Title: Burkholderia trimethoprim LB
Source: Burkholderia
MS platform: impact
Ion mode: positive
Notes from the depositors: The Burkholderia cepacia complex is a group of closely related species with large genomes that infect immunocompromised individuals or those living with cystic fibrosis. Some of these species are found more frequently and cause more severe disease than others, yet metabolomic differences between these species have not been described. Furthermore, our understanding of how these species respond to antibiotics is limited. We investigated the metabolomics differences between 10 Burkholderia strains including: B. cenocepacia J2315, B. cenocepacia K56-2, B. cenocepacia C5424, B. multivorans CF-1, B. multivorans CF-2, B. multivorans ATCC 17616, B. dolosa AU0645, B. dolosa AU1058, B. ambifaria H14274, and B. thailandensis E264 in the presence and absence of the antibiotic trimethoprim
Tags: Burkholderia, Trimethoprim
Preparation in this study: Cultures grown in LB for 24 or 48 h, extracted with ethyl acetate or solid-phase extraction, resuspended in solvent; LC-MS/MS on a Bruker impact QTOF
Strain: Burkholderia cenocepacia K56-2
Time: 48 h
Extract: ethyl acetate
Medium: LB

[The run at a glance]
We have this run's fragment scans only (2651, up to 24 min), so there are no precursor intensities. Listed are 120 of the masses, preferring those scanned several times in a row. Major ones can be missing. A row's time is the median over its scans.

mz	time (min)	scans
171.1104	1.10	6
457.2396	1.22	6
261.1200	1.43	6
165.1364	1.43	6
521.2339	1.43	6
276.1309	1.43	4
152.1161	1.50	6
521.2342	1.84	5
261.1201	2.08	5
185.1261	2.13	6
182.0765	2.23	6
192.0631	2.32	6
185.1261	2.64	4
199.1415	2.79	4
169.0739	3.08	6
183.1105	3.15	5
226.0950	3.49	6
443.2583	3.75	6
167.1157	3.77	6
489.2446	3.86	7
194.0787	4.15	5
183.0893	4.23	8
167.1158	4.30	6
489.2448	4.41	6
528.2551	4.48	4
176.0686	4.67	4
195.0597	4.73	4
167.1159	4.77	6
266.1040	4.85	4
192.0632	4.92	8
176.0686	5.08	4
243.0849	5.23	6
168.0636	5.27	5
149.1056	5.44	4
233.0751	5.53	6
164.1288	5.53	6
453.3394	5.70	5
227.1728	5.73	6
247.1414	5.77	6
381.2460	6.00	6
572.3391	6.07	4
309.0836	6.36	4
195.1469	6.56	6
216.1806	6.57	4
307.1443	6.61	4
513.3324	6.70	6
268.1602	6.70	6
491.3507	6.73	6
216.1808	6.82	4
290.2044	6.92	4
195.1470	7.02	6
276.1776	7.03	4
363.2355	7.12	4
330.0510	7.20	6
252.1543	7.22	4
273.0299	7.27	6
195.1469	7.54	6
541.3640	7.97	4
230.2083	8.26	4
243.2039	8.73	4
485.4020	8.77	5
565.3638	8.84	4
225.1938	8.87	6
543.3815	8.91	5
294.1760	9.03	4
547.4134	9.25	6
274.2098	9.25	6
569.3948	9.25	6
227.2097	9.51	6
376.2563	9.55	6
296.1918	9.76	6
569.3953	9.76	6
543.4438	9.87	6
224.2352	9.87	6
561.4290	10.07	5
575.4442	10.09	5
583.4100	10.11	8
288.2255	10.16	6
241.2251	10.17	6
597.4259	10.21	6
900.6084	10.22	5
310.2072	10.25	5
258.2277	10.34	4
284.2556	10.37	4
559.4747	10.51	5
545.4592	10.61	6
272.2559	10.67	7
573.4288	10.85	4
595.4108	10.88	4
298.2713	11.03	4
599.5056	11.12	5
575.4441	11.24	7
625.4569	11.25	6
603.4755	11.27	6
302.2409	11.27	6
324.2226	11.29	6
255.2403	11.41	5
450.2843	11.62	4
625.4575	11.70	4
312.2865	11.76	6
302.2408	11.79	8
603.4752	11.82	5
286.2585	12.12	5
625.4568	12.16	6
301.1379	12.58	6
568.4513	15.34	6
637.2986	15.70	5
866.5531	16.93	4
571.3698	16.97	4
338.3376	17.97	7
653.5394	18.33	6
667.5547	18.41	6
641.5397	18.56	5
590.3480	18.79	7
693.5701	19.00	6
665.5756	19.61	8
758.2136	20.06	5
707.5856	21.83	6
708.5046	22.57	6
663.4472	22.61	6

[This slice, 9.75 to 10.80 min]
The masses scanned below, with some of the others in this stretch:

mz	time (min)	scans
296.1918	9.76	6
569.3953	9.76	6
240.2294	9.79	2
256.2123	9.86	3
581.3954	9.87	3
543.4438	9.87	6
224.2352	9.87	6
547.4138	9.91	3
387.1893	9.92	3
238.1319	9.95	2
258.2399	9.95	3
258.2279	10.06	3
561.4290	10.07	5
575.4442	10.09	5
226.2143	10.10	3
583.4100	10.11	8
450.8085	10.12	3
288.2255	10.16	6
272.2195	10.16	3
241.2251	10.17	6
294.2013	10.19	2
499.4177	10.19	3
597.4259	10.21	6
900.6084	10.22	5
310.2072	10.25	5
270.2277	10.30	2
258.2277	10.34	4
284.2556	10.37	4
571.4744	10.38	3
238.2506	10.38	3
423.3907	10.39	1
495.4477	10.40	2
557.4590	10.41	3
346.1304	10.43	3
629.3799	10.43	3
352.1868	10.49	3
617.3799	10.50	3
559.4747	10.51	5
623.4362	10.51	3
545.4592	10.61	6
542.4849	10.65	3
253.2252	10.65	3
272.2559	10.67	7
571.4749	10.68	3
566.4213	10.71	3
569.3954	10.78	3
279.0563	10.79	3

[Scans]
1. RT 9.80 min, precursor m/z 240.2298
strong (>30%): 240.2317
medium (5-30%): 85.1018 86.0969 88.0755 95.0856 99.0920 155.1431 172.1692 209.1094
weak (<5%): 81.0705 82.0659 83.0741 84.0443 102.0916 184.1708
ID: Tentative composition C15H30NO+.
Annotated peaks:
81.0705 C6H9+
82.0659 C5H8N+
84.0443 C4H6NO+
85.1018 C6H13+
86.0969 C5H12N+
88.0755 C4H10NO+
95.0856 C7H11+
102.0916 C5H12NO+
155.1431 C10H19O+ (C5H11N lost)
172.1692 C10H22NO+ (C5H8 lost)
184.1708 C11H22NO+ (C4H8 lost)
240.2317 C15H30NO+ precursor
Ranked candidates for C15H29NO [M+H]+:
N-cyclopentyldecanamide, CCCCCCCCCC(=O)NC1CCCC1: 0.07
N-(2-cyclopropylethyl)decanamide, CCCCCCCCCC(=O)NCCC1CC1: 0.05
other: 0.88

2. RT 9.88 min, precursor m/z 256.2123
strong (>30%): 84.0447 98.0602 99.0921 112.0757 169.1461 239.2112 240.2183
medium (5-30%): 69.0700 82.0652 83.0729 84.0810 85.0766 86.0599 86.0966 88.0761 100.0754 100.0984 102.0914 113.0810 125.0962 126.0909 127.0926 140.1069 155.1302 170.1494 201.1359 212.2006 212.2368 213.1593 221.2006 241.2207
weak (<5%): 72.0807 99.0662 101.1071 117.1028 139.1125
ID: Small ions: 99.0921 C5H11N2+, 85.0766 C4H9N2+. Candidate ion formulas, none certain: C12H26N5O+, score 0.11.

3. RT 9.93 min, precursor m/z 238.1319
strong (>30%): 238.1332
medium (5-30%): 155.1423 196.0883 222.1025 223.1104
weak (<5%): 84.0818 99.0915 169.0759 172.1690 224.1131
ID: Likely formula C15H15N3 ([M+H]+, ion C15H16N3+).
Annotated peaks:
84.0818 C5H10N+
99.0915 C5H11N2+
169.0759 C11H9N2+ (C4H7N lost)
196.0883 C12H10N3+ (C3H6 lost)
222.1025 C14H12N3+ (CH4 lost)
238.1332 C15H16N3+ precursor

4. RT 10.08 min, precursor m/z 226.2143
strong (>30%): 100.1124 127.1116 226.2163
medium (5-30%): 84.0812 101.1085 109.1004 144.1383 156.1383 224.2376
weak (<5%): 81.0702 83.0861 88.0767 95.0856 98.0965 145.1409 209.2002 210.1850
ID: Likely formula C14H27NO ([M+H]+, ion C14H28NO+).
Annotated peaks:
83.0861 C6H11+
84.0812 C5H10N+
88.0767 C4H10NO+
95.0856 C7H11+
98.0965 C6H12N+
100.1124 C6H14N+
109.1004 C8H13+
127.1116 C8H15O+ (C6H13N lost)
144.1383 C8H18NO+ (C6H10 lost)
156.1383 C9H18NO+ (C5H10 lost)
226.2163 C14H28NO+ precursor

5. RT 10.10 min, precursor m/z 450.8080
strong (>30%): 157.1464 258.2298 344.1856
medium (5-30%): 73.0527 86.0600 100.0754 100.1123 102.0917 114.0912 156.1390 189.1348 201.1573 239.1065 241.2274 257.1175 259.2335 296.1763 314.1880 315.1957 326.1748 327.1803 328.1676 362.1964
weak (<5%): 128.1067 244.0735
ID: Small ions: 100.1123 C6H14N+, 86.0600 C4H8NO+.

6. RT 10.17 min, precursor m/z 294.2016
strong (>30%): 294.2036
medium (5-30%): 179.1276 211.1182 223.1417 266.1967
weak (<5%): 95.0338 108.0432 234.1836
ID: Likely formula C15H29NO3 ([M+Na]+, ion C15H29NNaO3+). Class: Fatty Acyls. Another ion of the same compound would help confirm this.
Annotated peaks:
234.1836 C13H25NNaO+ (C2H4O2 lost)
294.2036 C15H29NNaO3+ precursor

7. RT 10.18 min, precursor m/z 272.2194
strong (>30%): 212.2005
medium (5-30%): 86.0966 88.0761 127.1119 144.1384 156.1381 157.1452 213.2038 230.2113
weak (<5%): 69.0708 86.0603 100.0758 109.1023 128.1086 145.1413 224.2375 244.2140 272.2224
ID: Elutes with scan 6, and the two masses fit one molecule, C15H29NO3, as [M+Na]+ there and [M+H]+ here. That would make the ion C15H30NO3+.
Annotated peaks:
86.0966 C5H12N+
88.0761 C4H10NO+
127.1119 C8H15O+
144.1384 C8H18NO+
156.1381 C9H18NO+
212.2005 C13H26NO+ (C2H4O2 lost)
230.2113 C13H28NO2+ (C2H2O lost)
272.2224 C15H30NO3+ precursor

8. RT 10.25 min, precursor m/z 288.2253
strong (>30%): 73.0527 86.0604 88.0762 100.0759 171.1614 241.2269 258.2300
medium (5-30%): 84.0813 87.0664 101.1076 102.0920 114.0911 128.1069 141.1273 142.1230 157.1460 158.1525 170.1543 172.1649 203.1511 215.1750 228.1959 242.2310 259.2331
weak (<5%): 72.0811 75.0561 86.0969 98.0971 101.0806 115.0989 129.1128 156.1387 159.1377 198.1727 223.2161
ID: Likely formula C14H29N3O3 ([M+H]+, ion C14H30N3O3+).
Annotated peaks:
84.0813 C5H10N+
86.0604 C4H8NO+
88.0762 C4H10NO+
100.0759 C5H10NO+
101.1076 C5H13N2+
102.0920 C5H12NO+
114.0911 C6H12NO+
128.1069 C7H14NO+
141.1273 C9H17O+
142.1230 C8H16NO+
158.1525 C9H20NO+
170.1543 C10H20NO+
215.1750 C11H23N2O2+ (C3H7NO lost)
228.1959 C13H26NO2+ (CH4N2O lost)
Ranked candidates for C14H29N3O3 [M+H]+:
CCCCCCCCC(=O)NCC(C(C)C)[N+]([O-])=NO (in silico): 0.19
other: 0.81

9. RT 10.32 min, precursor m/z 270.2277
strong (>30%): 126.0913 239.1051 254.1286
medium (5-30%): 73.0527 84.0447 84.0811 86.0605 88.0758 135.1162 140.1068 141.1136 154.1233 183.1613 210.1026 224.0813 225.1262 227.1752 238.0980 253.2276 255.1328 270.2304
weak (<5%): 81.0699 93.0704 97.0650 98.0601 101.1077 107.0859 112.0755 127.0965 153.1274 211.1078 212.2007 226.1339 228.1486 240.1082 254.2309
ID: Small ions: 84.0811 C5H10N+.

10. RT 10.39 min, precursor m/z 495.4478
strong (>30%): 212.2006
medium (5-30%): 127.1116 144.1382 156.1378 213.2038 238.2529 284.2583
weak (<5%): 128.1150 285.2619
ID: Tentative composition C30H59N2O3+.
Annotated peaks:
127.1116 C8H15O+
144.1382 C8H18NO+
156.1378 C9H18NO+
212.2006 C13H26NO+
238.2529 C16H32N+
284.2583 C17H34NO2+

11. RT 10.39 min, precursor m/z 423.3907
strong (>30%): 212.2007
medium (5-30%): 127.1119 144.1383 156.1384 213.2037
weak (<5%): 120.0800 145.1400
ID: Ion formula C26H51N2O2+; adduct and structure open.
Annotated peaks:
127.1119 C8H15O+
144.1383 C8H18NO+
156.1384 C9H18NO+
212.2007 C13H26NO+

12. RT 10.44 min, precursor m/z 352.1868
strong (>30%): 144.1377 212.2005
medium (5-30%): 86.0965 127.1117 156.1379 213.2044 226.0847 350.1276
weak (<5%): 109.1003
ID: Small ions: 86.0965 C5H12N+. Possible markers: 86.0965 (leucine or isoleucine immonium). Candidate ion formulas, none certain: C17H26N3O5+, score 0.21.

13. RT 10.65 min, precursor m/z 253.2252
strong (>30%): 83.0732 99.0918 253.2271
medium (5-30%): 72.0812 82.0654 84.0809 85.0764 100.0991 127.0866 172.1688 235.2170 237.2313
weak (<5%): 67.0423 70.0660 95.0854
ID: Tentative composition C15H29N2O+.
Annotated peaks:
72.0812 C4H10N+
82.0654 C5H8N+
84.0809 C5H10N+
85.0764 C4H9N2+
99.0918 C5H11N2+
127.0866 C6H11N2O+
172.1688 C10H22NO+ (C5H7N lost)
235.2170 C15H27N2+ (H2O lost)
253.2271 C15H29N2O+ precursor

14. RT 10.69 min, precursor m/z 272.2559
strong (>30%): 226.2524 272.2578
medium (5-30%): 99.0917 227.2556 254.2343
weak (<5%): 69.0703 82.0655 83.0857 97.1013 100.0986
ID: [M+H]+ of C16H33NO2; a weak lead is 2-aminohexadecanoic acid, CCCCCCCCCCCCCCC(N)C(=O)O or something close to it. Class: Carboxylic acids and derivatives.
Annotated peaks:
83.0857 C6H11+
226.2524 C15H32N+ (CH2O2 lost)
272.2578 C16H34NO2+ precursor

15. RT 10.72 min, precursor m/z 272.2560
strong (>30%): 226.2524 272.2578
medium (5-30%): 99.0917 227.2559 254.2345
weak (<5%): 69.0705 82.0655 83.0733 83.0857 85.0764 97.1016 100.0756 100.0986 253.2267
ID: [M+H]+ of C16H33NO2; a weak lead is 2-aminohexadecanoic acid, CCCCCCCCCCCCCCC(N)C(=O)O or something close to it. Class: Carboxylic acids and derivatives.
Annotated peaks:
83.0857 C6H11+
226.2524 C15H32N+ (CH2O2 lost)
272.2578 C16H34NO2+ precursor

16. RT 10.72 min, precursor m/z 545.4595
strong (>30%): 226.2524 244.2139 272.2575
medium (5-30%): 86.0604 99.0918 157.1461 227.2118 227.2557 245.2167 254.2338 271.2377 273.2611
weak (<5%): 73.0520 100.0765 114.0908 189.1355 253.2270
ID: Small ions: 99.0918 C5H11N2+, 86.0604 C4H8NO+.

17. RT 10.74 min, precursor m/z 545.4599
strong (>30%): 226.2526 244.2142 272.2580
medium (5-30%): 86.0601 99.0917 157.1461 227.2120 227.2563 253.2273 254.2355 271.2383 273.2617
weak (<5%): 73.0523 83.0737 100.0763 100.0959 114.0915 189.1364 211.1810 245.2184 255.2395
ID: Small ions: 99.0917 C5H11N2+, 86.0601 C4H8NO+.

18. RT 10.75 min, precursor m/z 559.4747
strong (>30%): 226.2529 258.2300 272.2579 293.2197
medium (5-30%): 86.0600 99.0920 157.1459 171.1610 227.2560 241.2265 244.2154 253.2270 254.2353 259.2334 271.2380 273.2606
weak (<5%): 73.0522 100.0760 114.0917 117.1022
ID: Small ions: 99.0920 C5H11N2+, 86.0600 C4H8NO+.

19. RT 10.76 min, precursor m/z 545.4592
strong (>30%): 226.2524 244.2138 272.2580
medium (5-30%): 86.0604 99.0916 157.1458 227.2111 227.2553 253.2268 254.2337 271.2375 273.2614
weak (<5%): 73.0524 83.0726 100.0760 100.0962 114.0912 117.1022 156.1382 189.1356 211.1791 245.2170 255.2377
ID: Small ions: 99.0916 C5H11N2+, 86.0604 C4H8NO+.

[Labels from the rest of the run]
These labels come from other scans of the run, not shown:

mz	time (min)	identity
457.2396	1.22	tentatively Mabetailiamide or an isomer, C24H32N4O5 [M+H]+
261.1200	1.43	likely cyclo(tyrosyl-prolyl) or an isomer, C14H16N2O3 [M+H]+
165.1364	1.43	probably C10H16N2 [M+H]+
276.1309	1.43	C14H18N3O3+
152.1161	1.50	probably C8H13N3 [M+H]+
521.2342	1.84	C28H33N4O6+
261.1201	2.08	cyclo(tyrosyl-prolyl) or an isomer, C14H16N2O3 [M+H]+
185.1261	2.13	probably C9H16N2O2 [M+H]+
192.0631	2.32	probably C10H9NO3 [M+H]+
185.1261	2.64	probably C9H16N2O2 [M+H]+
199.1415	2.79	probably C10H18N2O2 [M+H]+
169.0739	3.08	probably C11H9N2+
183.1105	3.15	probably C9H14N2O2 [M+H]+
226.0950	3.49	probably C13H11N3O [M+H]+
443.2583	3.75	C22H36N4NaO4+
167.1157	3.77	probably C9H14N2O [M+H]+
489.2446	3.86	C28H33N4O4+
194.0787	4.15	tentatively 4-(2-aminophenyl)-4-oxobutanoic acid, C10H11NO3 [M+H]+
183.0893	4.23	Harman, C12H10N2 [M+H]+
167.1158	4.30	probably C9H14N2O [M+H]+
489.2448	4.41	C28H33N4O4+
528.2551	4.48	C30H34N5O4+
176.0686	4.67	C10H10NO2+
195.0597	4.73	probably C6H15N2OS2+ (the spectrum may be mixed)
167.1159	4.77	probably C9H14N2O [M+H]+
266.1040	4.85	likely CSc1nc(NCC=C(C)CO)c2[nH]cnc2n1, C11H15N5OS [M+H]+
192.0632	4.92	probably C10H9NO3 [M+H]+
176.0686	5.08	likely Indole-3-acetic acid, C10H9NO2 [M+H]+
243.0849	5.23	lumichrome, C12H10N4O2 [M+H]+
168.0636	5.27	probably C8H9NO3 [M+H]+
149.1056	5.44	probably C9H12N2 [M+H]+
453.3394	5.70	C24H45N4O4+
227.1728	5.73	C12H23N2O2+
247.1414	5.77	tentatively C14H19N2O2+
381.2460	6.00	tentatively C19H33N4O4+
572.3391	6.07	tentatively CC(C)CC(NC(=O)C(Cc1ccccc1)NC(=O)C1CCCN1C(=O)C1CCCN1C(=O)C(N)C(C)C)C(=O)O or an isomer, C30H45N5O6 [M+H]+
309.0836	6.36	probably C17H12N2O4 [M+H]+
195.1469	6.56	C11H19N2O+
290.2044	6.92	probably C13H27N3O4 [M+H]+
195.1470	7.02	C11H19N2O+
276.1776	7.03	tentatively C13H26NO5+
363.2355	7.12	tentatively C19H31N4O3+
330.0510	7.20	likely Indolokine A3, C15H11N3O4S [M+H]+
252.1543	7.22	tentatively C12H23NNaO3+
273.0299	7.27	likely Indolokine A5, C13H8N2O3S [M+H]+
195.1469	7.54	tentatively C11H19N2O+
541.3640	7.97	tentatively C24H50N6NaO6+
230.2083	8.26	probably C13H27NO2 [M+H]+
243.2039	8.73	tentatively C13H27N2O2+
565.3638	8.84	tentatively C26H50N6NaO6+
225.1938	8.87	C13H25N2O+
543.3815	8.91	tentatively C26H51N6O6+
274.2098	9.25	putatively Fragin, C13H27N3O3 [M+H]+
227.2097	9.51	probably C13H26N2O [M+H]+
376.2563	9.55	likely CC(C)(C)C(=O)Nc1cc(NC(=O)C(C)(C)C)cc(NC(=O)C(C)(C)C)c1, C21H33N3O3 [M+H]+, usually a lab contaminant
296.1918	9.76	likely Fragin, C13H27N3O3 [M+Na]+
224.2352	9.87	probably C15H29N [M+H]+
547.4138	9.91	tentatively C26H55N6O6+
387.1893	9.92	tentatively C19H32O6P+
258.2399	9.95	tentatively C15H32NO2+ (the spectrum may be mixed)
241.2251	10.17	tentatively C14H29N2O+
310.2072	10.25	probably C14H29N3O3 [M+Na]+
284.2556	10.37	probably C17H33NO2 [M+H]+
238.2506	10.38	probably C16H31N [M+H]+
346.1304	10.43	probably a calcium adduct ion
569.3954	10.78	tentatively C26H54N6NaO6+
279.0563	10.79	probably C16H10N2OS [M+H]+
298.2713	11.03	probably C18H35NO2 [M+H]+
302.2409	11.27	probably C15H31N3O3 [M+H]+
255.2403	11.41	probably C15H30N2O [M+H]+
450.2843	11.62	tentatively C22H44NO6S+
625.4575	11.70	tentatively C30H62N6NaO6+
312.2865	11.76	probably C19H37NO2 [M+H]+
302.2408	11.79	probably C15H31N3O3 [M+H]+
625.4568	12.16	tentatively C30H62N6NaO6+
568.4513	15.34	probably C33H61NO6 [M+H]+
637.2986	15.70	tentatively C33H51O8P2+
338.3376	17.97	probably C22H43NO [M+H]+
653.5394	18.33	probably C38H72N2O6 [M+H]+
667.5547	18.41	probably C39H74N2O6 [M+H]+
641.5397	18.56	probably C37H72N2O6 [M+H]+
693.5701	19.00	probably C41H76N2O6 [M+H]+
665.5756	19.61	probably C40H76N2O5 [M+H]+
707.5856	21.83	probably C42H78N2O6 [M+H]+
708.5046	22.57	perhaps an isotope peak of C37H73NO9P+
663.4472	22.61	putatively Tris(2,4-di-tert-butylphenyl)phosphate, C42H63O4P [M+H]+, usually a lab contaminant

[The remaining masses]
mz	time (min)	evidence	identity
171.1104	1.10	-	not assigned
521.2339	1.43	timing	probably [2M+H]+ of the molecule that gives 261.1200 (likely cyclo(tyrosyl-prolyl) or an isomer)
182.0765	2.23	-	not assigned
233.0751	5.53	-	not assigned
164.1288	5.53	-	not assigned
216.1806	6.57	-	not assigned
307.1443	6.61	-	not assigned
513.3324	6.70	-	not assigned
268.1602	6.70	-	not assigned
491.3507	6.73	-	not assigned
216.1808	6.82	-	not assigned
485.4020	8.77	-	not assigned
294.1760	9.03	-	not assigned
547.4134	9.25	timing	probably [2M+H]+ of the molecule that gives 274.2098 (putatively Fragin)
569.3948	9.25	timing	probably [2M+Na]+ of the molecule that gives 274.2098 (putatively Fragin)
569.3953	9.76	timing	probably [2M+Na]+ of the molecule that gives 296.1918 (likely Fragin)
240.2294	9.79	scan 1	tentatively C15H30NO+
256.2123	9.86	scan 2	not assigned
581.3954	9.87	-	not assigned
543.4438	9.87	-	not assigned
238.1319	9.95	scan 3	probably C15H15N3 [M+H]+
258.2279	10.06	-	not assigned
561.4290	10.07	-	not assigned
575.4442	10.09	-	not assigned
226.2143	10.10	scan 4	probably C14H27NO [M+H]+
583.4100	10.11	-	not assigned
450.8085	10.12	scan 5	not assigned
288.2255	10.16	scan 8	probably C14H29N3O3 [M+H]+
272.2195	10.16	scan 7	probably C15H29NO3 [M+H]+
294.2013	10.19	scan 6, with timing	probably [M+Na]+ of the molecule that gives 272.2195 (C15H29NO3)
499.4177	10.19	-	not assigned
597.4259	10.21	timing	probably [2M+Na]+ of the molecule that gives 288.2255 (C14H29N3O3)
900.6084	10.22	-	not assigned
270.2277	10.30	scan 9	not assigned
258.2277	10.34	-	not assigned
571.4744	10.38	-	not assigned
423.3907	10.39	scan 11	C26H51N2O2+
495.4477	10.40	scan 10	tentatively C30H59N2O3+
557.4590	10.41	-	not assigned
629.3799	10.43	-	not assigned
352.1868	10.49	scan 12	not assigned
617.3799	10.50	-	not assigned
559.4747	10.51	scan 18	not assigned
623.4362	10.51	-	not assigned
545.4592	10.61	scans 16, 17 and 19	not assigned
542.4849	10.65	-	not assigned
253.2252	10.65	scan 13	tentatively C15H29N2O+
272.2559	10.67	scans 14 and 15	tentatively 2-aminohexadecanoic acid or an isomer, C16H33NO2 [M+H]+
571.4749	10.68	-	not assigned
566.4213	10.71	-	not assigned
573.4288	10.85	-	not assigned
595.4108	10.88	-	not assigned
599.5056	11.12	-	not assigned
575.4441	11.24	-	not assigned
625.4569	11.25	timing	probably [2M+Na]+ of the molecule that gives 302.2409 (C15H31N3O3)
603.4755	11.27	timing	probably [2M+H]+ of the molecule that gives 302.2409 (C15H31N3O3)
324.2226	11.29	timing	probably [M+Na]+ of the molecule that gives 302.2409 (C15H31N3O3)
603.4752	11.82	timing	probably [2M+H]+ of the molecule that gives 302.2408 (C15H31N3O3)
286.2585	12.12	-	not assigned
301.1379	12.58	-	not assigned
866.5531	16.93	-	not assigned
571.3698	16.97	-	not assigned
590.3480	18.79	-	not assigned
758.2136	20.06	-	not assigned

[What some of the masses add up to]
- At 1.43 min, 2 masses probably come from one molecule, likely cyclo(tyrosyl-prolyl) or an isomer (C14H16N2O3): 261.1200 [M+H]+ and 521.2339 [2M+H]+.
- At 9.25 min, 3 masses probably come from one molecule, putatively Fragin (C13H27N3O3): 274.2098 [M+H]+, 547.4134 [2M+H]+ and 569.3948 [2M+Na]+.
- At 9.76 min, 2 masses probably come from one molecule, likely Fragin (C13H27N3O3): 296.1918 [M+Na]+ and 569.3953 [2M+Na]+.
- At 10.16 min, 2 masses probably come from one molecule, C14H29N3O3: 288.2255 [M+H]+ and 597.4259 [2M+Na]+.
- At 10.16 min, 2 masses probably come from one molecule, C15H29NO3: 272.2195 [M+H]+ and 294.2013 [M+Na]+.
- At 11.27 min, 4 masses probably come from one molecule, C15H31N3O3: 302.2409 [M+H]+, 324.2226 [M+Na]+, 603.4755 [2M+H]+ and 625.4569 [2M+Na]+.
- At 11.79 min, 2 masses probably come from one molecule, C15H31N3O3: 302.2408 [M+H]+ and 603.4752 [2M+H]+.